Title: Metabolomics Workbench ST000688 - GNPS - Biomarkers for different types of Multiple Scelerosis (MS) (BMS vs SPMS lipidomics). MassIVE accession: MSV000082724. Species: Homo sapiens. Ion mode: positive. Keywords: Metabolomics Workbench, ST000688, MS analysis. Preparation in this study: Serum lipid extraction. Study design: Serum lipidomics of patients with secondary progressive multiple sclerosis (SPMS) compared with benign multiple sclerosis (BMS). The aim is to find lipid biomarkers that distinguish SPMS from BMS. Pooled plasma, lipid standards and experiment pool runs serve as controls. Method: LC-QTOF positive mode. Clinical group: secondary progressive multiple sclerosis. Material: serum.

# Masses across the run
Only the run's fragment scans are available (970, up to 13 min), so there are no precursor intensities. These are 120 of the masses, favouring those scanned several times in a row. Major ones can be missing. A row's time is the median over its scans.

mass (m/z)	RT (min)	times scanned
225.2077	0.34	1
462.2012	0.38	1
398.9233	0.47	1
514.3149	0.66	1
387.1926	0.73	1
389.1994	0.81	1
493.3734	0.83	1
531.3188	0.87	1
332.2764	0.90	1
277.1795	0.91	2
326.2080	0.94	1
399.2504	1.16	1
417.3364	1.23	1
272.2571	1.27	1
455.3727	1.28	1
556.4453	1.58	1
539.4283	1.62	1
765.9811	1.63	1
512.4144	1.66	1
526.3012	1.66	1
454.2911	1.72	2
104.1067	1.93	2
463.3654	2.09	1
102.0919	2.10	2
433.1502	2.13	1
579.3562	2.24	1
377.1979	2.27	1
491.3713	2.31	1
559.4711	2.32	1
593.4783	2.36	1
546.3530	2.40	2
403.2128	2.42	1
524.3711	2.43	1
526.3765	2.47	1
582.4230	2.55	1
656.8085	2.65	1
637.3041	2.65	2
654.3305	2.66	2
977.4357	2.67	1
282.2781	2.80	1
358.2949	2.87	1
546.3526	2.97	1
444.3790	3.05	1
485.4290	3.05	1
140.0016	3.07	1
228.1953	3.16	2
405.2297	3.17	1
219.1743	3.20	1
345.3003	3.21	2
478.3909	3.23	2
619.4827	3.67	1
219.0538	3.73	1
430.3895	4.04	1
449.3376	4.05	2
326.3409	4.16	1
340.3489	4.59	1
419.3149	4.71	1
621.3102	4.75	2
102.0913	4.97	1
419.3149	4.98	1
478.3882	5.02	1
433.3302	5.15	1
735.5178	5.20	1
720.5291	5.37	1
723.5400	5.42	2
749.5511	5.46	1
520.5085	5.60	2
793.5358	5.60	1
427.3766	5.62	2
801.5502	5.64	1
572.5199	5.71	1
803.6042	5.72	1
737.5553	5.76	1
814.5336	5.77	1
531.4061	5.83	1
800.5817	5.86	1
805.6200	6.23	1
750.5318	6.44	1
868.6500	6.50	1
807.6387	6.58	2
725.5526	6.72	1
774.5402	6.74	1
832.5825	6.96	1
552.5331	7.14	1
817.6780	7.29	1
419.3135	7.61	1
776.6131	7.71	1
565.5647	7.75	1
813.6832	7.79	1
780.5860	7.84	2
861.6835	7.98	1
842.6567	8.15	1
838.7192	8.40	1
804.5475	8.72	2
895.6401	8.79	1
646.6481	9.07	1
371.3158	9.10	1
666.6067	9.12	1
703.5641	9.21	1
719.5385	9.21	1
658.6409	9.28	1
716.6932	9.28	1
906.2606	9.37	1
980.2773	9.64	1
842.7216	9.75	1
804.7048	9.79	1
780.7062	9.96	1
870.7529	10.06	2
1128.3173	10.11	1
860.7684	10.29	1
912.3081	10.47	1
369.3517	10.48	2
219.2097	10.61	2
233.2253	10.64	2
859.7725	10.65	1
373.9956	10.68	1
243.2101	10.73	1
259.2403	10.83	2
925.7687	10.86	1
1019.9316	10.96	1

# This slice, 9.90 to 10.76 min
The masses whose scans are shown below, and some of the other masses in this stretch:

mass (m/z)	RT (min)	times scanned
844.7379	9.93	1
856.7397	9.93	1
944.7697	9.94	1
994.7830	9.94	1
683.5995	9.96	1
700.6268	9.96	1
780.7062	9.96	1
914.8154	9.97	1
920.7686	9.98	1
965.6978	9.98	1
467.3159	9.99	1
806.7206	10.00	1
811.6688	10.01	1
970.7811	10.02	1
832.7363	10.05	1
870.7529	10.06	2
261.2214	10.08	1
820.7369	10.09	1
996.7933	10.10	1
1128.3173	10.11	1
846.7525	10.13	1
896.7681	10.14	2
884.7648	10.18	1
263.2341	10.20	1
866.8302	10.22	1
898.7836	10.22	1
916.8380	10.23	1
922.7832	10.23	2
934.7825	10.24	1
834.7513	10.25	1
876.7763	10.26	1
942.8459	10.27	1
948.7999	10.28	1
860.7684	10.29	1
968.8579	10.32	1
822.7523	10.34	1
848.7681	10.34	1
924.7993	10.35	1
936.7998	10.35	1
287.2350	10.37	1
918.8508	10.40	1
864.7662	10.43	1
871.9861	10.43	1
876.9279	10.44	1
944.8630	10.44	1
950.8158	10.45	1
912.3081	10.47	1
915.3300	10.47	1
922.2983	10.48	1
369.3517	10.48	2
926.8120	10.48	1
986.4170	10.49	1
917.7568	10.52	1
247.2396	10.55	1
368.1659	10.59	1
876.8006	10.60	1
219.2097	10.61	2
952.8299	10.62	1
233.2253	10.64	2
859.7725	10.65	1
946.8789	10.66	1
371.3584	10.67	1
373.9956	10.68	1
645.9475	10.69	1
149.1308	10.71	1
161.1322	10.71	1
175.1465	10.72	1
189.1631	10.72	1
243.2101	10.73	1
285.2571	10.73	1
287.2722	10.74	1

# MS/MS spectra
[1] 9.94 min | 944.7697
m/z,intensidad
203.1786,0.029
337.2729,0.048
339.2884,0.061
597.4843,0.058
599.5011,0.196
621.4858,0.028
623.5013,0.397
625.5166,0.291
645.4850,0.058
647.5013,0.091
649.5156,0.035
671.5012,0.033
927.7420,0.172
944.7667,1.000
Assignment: triacylglycerol; TG 58:10; C61H98O6; [M+NH4]+.
Fragment ions:
944.7667 = C61H102NO6+ (precursor)
927.7420 = C61H99O6+ loss of NH3
671.5012 = C45H67O4+
649.5156 = C43H69O4+
647.5013 = C43H67O4+
645.4850 = C43H65O4+
625.5166 = C41H69O4+
623.5013 = C41H67O4+
621.4858 = C41H65O4+
599.5011 = C39H67O4+
597.4843 = C39H65O4+
339.2884 = C21H39O3+
337.2729 = C21H37O3+
203.1786 = C15H23+

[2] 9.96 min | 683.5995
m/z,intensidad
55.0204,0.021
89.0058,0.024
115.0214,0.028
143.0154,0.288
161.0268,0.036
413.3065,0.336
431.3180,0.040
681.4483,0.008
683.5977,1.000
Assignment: [M+H]+ of C42H82O4S; a weak lead is octadecyl 3-(3-octadecoxy-3-oxopropyl)sulfanylpropanoate, CCCCCCCCCCCCCCCCCCOC(=O)CCSCCC(=O)OCCCCCCCCCCCCCCCCCC or something close to it.
Fragment ions:
683.5977 = C42H83O4S+ (precursor)
431.3180 = C24H47O4S+
413.3065 = C24H45O3S+
161.0268 = C6H9O3S+
143.0154 = C6H7O2S+
115.0214 = C5H7OS+
89.0058 = C3H5OS+

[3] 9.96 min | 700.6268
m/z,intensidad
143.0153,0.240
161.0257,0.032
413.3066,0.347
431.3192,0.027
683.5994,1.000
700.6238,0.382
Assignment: Comes out with scan 2, and together they fit one molecule, C42H82O4S, as [M+H]+ there and [M+NH4]+ here. [M+NH4]+ of C42H82O4S; a weak lead is octadecyl 3-(3-octadecoxy-3-oxopropyl)sulfanylpropanoate, CCCCCCCCCCCCCCCCCCOC(=O)CCSCCC(=O)OCCCCCCCCCCCCCCCCCC or something close to it.
Fragment ions:
700.6238 = C42H86NO4S+ (precursor)
683.5994 = C42H83O4S+ loss of NH3
143.0153 = C6H7O2S+

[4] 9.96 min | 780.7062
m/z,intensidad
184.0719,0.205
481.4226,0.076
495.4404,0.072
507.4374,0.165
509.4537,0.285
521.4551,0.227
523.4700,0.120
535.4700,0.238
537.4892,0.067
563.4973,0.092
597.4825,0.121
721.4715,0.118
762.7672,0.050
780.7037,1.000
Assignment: Level 3: TG 45:1 | C48H90O6 | [M+NH4]+. Sum composition; the individual chains are not resolved.
Fragment ions:
780.7037 = C48H94NO6+ (precursor)
537.4892 = C34H65O4+
535.4700 = C34H63O4+
523.4700 = C33H63O4+
521.4551 = C33H61O4+
509.4537 = C32H61O4+
507.4374 = C32H59O4+
495.4404 = C31H59O4+
481.4226 = C30H57O4+

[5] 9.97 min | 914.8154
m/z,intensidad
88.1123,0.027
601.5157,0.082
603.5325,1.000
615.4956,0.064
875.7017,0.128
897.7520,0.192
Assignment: Ion C58H108NO6+, likely [M+NH4]+ of C58H104O6; structure open. Likely class: Glycerolipids.
Fragment ions:
615.4956 = C39H67O5+
603.5325 = C39H71O4+
601.5157 = C39H69O4+

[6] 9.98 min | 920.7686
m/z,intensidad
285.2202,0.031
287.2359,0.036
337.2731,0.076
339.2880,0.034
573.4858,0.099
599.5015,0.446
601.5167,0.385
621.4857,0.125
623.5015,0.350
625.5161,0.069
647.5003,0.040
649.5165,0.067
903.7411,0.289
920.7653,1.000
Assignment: Lipid: TG 56:8 (C59H98O6, [M+NH4]+).
Fragment ions:
920.7653 = C59H102NO6+ (precursor)
903.7411 = C59H99O6+ loss of NH3
649.5165 = C43H69O4+
647.5003 = C43H67O4+
625.5161 = C41H69O4+
623.5015 = C41H67O4+
621.4857 = C41H65O4+
601.5167 = C39H69O4+
599.5015 = C39H67O4+
573.4858 = C37H65O4+
339.2880 = C21H39O3+
337.2731 = C21H37O3+
287.2359 = C20H31O+
285.2202 = C20H29O+

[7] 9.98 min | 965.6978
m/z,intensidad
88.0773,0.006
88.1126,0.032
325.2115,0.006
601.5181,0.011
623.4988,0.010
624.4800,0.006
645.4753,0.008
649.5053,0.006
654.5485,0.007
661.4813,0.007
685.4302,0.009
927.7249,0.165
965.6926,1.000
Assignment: Appears at about the same time as scan 1, and the two masses fit one molecule, C61H98O6, as [M+NH4]+ there and [M+K]+ here. The ion is then C61H98KO6+.

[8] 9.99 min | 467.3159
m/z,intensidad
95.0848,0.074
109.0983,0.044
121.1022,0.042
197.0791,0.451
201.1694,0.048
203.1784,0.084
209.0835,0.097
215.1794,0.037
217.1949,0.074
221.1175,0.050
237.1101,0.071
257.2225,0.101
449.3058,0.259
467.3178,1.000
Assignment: Tentative composition C30H43O4+. A better scan would help confirm this.

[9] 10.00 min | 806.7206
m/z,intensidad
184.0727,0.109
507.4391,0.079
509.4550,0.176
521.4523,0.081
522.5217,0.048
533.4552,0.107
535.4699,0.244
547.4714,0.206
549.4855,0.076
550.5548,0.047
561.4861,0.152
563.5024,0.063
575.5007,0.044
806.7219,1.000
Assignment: Level 3: TG 47:2 | C50H92O6 | [M+NH4]+.
Fragment ions:
806.7219 = C50H96NO6+ (precursor)
575.5007 = C37H67O4+
563.5024 = C36H67O4+
561.4861 = C36H65O4+
550.5548 = C36H72NO2+
549.4855 = C35H65O4+
547.4714 = C35H63O4+
535.4699 = C34H63O4+
533.4552 = C34H61O4+
522.5217 = C34H68NO2+
509.4550 = C32H61O4+
507.4391 = C32H59O4+

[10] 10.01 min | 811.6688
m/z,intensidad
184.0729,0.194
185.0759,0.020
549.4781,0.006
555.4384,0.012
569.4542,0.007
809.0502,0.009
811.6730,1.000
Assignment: [M+H]+ of SM 42:3;O2, C47H91N2O6P (rule-based lipid annotation). Sum composition; the individual chains are not resolved.
Fragment ions:
811.6730 = C47H92N2O6P+ (precursor)
184.0729 = C5H15NO4P+

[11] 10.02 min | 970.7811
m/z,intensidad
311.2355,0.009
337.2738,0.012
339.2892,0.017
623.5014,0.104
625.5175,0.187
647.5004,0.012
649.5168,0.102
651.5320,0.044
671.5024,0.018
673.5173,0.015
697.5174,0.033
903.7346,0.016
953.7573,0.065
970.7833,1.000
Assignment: triacylglycerol; TG 60:11; C63H100O6; [M+NH4]+.
Fragment ions:
970.7833 = C63H104NO6+ (precursor)
953.7573 = C63H101O6+ loss of NH3
697.5174 = C47H69O4+
673.5173 = C45H69O4+
671.5024 = C45H67O4+
651.5320 = C43H71O4+
649.5168 = C43H69O4+
647.5004 = C43H67O4+
625.5175 = C41H69O4+
623.5014 = C41H67O4+
339.2892 = C21H39O3+
337.2738 = C21H37O3+
311.2355 = C22H31O+

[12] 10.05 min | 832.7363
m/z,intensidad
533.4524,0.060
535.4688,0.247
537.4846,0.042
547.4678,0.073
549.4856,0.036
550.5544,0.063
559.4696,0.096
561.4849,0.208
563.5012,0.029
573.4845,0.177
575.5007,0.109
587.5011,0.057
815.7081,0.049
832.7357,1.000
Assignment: The ion is C52H98NO6+.
Fragment ions:
832.7357 = C52H98NO6+ (precursor)
815.7081 = C52H95O6+ loss of NH3
587.5011 = C38H67O4+
575.5007 = C37H67O4+
573.4845 = C37H65O4+
563.5012 = C36H67O4+
561.4849 = C36H65O4+
559.4696 = C36H63O4+
550.5544 = C36H72NO2+
549.4856 = C35H65O4+
547.4678 = C35H63O4+
537.4846 = C34H65O4+
535.4688 = C34H63O4+
533.4524 = C34H61O4+

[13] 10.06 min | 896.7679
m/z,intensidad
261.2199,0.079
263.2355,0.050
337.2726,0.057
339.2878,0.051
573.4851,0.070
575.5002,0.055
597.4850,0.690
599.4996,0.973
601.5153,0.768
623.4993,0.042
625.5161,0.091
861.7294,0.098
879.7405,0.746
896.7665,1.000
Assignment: [M+NH4]+ of TG 54:6, C57H98O6 (rule-based lipid annotation). Sum composition; the individual chains are not resolved.
Fragment ions:
896.7665 = C57H102NO6+ (precursor)
879.7405 = C57H99O6+ loss of NH3
861.7294 = C57H97O5+ loss of H2O + NH3
625.5161 = C41H69O4+
623.4993 = C41H67O4+
601.5153 = C39H69O4+
599.4996 = C39H67O4+
597.4850 = C39H65O4+
575.5002 = C37H67O4+
573.4851 = C37H65O4+
339.2878 = C21H39O3+
337.2726 = C21H37O3+
263.2355 = C18H31O+
261.2199 = C18H29O+

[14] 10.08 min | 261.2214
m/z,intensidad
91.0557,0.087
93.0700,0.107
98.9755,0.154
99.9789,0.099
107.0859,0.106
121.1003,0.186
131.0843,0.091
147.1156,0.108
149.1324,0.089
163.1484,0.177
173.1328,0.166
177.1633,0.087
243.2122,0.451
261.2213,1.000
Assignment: The ion is C18H29O+.
Fragment ions:
261.2213 = C18H29O+ (precursor)
243.2122 = C18H27+ loss of H2O
177.1633 = C13H21+ loss of C5H8O
173.1328 = C13H17+ loss of C5H12O
163.1484 = C12H19+ loss of C6H10O
149.1324 = C11H17+ loss of C7H12O
147.1156 = C11H15+ loss of C7H14O
131.0843 = C10H11+ loss of C8H18O
121.1003 = C9H13+ loss of C9H16O
107.0859 = C8H11+ loss of C10H18O
93.0700 = C7H9+ loss of C11H20O

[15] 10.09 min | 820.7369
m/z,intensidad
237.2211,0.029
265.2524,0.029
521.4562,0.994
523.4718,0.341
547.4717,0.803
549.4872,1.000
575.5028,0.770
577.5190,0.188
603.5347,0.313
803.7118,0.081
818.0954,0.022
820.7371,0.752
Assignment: Lipid: TG 48:2 (C51H94O6, [M+NH4]+). Sum composition; the individual chains are not resolved.
Fragment ions:
820.7371 = C51H98NO6+ (precursor)
803.7118 = C51H95O6+ loss of NH3
603.5347 = C39H71O4+
577.5190 = C37H69O4+
575.5028 = C37H67O4+
549.4872 = C35H65O4+
547.4717 = C35H63O4+
523.4718 = C33H63O4+
521.4562 = C33H61O4+

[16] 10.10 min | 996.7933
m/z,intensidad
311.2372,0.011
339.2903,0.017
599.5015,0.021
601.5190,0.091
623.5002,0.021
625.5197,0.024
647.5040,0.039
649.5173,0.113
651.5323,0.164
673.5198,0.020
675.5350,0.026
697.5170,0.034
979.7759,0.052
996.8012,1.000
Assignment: Tentative composition C65H106NO6+.
Fragment ions:
996.8012 = C65H106NO6+ (precursor)
979.7759 = C65H103O6+ loss of NH3
697.5170 = C47H69O4+
675.5350 = C45H71O4+
673.5198 = C45H69O4+
651.5323 = C43H71O4+
649.5173 = C43H69O4+
647.5040 = C43H67O4+
625.5197 = C41H69O4+
623.5002 = C41H67O4+
601.5190 = C39H69O4+
599.5015 = C39H67O4+
339.2903 = C21H39O3+
311.2372 = C22H31O+

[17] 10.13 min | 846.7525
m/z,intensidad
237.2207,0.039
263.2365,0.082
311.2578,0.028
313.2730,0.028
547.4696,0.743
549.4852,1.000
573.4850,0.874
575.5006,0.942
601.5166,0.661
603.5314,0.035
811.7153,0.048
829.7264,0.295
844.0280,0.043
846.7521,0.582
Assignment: [M+NH4]+ of TG 50:3, C53H96O6 (rule-based lipid annotation).
Fragment ions:
846.7521 = C53H100NO6+ (precursor)
829.7264 = C53H97O6+ loss of NH3
811.7153 = C53H95O5+ loss of H2O + NH3
601.5166 = C39H69O4+
575.5006 = C37H67O4+
573.4850 = C37H65O4+
549.4852 = C35H65O4+
547.4696 = C35H63O4+
263.2365 = C18H31O+

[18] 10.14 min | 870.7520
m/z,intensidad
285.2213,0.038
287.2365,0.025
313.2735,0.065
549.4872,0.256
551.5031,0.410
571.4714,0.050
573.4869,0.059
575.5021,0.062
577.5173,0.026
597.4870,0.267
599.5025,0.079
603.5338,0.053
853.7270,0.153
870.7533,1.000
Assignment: triacylglycerol; TG 52:5; C55H96O6; [M+NH4]+. Sum composition; the individual chains are not resolved.
Fragment ions:
870.7533 = C55H100NO6+ (precursor)
853.7270 = C55H97O6+ loss of NH3
603.5338 = C39H71O4+
599.5025 = C39H67O4+
597.4870 = C39H65O4+
577.5173 = C37H69O4+
575.5021 = C37H67O4+
573.4869 = C37H65O4+
571.4714 = C37H63O4+
551.5031 = C35H67O4+
549.4872 = C35H65O4+
313.2735 = C19H37O3+
287.2365 = C20H31O+
285.2213 = C20H29O+

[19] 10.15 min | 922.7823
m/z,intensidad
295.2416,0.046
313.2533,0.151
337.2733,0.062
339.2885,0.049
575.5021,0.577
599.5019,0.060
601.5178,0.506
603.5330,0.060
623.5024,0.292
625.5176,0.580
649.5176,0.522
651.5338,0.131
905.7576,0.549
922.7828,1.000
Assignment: triacylglycerol; TG 56:7; C59H100O6; [M+NH4]+.
Fragment ions:
922.7828 = C59H104NO6+ (precursor)
905.7576 = C59H101O6+ loss of NH3
651.5338 = C43H71O4+
649.5176 = C43H69O4+
625.5176 = C41H69O4+
623.5024 = C41H67O4+
603.5330 = C39H71O4+
601.5178 = C39H69O4+
599.5019 = C39H67O4+
575.5021 = C37H67O4+
339.2885 = C21H39O3+
337.2733 = C21H37O3+
313.2533 = C22H33O+
295.2416 = C22H31+

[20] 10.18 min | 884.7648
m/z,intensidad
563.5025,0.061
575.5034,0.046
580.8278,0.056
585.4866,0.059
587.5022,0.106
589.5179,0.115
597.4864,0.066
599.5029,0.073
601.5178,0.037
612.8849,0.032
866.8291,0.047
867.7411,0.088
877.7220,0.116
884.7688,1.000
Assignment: Lipid: TG 53:5 (C56H98O6, [M+NH4]+).
Fragment ions:
884.7688 = C56H102NO6+ (precursor)
867.7411 = C56H99O6+ loss of NH3
601.5178 = C39H69O4+
599.5029 = C39H67O4+
597.4864 = C39H65O4+
589.5179 = C38H69O4+
587.5022 = C38H67O4+
585.4866 = C38H65O4+
575.5034 = C37H67O4+
563.5025 = C36H67O4+

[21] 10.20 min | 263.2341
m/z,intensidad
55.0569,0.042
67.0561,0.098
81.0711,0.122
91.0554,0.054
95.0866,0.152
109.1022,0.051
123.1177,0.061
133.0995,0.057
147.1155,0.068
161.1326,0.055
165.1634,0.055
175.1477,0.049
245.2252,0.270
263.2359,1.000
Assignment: The ion is C18H31O+.
Fragment ions:
263.2359 = C18H31O+ (precursor)
245.2252 = C18H29+ loss of H2O
175.1477 = C13H19+ loss of C5H12O
165.1634 = C12H21+ loss of C6H10O
161.1326 = C12H17+ loss of C6H14O
123.1177 = C9H15+ loss of C9H16O
109.1022 = C8H13+ loss of C10H18O
95.0866 = C7H11+ loss of C11H20O

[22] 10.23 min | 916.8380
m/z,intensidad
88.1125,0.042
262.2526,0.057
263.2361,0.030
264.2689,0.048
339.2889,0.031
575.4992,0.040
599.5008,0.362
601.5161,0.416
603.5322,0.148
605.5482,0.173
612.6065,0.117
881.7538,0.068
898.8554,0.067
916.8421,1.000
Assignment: Tentative composition C58H110NO6+. A better scan would help confirm this.
Fragment ions:
916.8421 = C58H110NO6+ (precursor)
612.6065 = C42H78NO+
605.5482 = C39H73O4+
603.5322 = C39H71O4+
601.5161 = C39H69O4+
575.4992 = C37H67O4+
339.2889 = C21H39O3+
264.2689 = C18H34N+
263.2361 = C18H31O+
262.2526 = C18H32N+

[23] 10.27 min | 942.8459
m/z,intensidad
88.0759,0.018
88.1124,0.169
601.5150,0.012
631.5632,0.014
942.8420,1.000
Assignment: Tentative composition C60H112NO6+. A better scan would help confirm this.
Fragment ions:
942.8420 = C60H112NO6+ (precursor)
631.5632 = C41H75O4+
601.5150 = C39H69O4+

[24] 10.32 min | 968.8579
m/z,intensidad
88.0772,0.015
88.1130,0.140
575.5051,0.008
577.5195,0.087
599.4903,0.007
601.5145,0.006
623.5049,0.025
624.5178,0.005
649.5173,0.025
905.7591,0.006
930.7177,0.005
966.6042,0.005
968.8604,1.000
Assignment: Tentative composition C62H114NO6+. A better scan would help confirm this.
Fragment ions:
968.8604 = C62H114NO6+ (precursor)
601.5145 = C39H69O4+
577.5195 = C37H69O4+
575.5051 = C37H67O4+

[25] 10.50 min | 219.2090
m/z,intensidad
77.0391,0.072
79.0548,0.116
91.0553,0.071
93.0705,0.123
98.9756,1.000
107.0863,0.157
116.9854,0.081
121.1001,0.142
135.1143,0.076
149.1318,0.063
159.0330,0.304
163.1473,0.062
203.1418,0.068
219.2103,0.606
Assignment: Tentative composition C16H27+.

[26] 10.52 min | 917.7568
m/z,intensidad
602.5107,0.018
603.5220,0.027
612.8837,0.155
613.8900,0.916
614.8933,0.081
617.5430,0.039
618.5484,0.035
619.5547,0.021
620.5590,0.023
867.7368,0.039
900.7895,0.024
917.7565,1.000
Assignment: The ion is C58H102NaO6+. Another ion of the same compound would help confirm this.

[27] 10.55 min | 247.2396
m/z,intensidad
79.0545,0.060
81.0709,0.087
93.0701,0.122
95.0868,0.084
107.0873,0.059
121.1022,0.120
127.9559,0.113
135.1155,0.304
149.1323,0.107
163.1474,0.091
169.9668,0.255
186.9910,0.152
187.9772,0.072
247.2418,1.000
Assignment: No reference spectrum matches. No confident formula. Low-mass fragments fit 163.1474 C12H19+.

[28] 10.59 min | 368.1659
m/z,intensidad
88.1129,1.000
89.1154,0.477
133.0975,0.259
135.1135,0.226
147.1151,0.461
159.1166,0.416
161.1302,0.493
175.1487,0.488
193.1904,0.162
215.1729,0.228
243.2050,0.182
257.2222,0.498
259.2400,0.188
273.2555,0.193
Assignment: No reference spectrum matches. No confident formula. Low-mass fragments fit 159.1166 C12H15+, 88.1129 C5H14N+.

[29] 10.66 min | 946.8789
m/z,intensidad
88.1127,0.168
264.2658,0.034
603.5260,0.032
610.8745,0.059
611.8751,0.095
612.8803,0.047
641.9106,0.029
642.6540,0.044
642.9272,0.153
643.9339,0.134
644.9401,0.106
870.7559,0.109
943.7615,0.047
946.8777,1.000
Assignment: Tentative composition C60H116NO6+. A better scan would help confirm this.

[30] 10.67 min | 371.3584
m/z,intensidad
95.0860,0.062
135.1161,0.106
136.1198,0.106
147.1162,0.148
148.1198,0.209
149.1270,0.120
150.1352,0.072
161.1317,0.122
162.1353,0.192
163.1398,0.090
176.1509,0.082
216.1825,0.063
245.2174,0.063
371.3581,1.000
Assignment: Tentative composition C27H45+. The selected precursor is its M+2 isotope peak.

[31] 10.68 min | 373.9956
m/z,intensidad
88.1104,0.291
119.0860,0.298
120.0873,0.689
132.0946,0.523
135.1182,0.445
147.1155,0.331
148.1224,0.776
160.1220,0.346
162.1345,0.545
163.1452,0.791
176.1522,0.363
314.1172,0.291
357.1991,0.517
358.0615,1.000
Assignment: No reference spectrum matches. No confident formula. Low-mass fragments fit 119.0860 C9H11+.

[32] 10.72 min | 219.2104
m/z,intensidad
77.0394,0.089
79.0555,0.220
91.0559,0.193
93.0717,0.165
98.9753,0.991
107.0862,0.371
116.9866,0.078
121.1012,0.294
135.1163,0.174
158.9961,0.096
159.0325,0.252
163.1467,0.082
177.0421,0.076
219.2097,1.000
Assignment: Tentative composition C16H27+. The call may need more than this one scan.

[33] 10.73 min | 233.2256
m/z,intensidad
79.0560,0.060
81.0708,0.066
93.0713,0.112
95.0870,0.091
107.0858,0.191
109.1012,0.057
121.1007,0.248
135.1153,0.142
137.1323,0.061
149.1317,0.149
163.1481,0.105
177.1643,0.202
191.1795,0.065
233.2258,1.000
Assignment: The ion is C17H29+.
Fragment ions:
233.2258 = C17H29+ (precursor)
191.1795 = C14H23+ loss of C3H6
177.1643 = C13H21+ loss of C4H8
163.1481 = C12H19+ loss of C5H10
149.1317 = C11H17+ loss of C6H12
137.1323 = C10H17+ loss of C7H12
121.1007 = C9H13+ loss of C8H16
109.1012 = C8H13+ loss of C9H16
107.0858 = C8H11+ loss of C9H18
81.0708 = C6H9+ loss of C11H20

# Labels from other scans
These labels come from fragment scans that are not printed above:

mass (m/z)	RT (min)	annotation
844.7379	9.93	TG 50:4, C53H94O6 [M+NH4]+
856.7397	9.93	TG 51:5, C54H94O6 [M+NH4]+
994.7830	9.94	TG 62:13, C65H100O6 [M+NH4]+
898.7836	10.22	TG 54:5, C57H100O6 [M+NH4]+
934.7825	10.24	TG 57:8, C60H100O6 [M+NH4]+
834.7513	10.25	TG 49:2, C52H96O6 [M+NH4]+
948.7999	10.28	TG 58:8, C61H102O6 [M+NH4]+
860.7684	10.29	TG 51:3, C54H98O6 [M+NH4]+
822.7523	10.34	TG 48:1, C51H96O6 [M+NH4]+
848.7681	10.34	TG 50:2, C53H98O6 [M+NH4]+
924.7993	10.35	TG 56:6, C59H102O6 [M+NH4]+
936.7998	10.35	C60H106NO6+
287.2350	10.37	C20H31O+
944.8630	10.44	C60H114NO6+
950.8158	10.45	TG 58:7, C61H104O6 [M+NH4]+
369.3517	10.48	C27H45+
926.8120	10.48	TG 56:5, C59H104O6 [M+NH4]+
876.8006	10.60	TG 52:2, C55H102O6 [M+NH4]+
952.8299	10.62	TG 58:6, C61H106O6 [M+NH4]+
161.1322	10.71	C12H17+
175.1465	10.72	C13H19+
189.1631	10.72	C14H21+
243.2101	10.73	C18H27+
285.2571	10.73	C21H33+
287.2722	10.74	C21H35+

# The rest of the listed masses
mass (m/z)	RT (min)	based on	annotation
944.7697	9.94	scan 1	TG 58:10, C61H98O6 [M+NH4]+
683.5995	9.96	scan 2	tentatively octadecyl 3-(3-octadecoxy-3-oxopropyl)sulfanylpropanoate or an isomer, C42H82O4S [M+H]+, usually a lab contaminant
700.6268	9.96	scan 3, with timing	probably [M+NH4]+ of the molecule that gives 683.5995 (C42H82O4S), usually a lab contaminant
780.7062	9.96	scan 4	TG 45:1, C48H90O6 [M+NH4]+
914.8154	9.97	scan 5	probably C58H104O6 [M+NH4]+
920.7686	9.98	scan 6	TG 56:8, C59H98O6 [M+NH4]+
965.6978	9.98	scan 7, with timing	probably [M+K]+ of the molecule that gives 944.7697 (TG 58:10)
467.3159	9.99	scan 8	tentatively C30H43O4+
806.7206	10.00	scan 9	TG 47:2, C50H92O6 [M+NH4]+
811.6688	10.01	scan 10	SM 42:3;O2, C47H91N2O6P [M+H]+
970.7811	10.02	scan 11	TG 60:11, C63H100O6 [M+NH4]+
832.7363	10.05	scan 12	C52H98NO6+
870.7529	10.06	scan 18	TG 52:5, C55H96O6 [M+NH4]+
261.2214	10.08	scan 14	C18H29O+
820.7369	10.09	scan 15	TG 48:2, C51H94O6 [M+NH4]+
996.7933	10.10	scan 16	tentatively C65H106NO6+
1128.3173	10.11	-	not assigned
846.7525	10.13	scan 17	TG 50:3, C53H96O6 [M+NH4]+
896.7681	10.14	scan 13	TG 54:6, C57H98O6 [M+NH4]+
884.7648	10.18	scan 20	TG 53:5, C56H98O6 [M+NH4]+
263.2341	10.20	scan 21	C18H31O+
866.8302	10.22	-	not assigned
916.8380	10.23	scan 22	tentatively C58H110NO6+
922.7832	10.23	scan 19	TG 56:7, C59H100O6 [M+NH4]+
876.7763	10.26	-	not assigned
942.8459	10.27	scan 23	tentatively C60H112NO6+
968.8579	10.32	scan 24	tentatively C62H114NO6+
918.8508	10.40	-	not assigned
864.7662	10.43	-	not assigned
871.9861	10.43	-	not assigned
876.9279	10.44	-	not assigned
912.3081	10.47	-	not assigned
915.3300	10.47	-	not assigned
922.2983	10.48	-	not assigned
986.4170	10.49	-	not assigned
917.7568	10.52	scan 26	probably C58H102NaO6+
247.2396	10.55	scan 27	not assigned
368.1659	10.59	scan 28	not assigned
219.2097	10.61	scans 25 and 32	tentatively C16H27+
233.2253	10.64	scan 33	C17H29+
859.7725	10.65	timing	probably [M+H]+ of the molecule that gives 876.8006 (TG 52:2)
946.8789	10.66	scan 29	tentatively C60H116NO6+
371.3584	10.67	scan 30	perhaps an isotope peak of C27H45+
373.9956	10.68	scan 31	not assigned
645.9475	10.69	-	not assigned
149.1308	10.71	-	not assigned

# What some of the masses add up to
- At 9.94 min, 2 masses probably come from one molecule, TG 58:10 (C61H98O6): 944.7697 [M+NH4]+ and 965.6978 [M+K]+.
- At 9.96 min, 2 masses probably come from one molecule, tentatively octadecyl 3-(3-octadecoxy-3-oxopropyl)sulfanylpropanoate or an isomer (C42H82O4S), usually a lab contaminant: 683.5995 [M+H]+ and 700.6268 [M+NH4]+.
- At 10.60 min, 2 masses probably come from one molecule, TG 52:2 (C55H102O6): 876.8006 [M+NH4]+ and 859.7725 [M+H]+.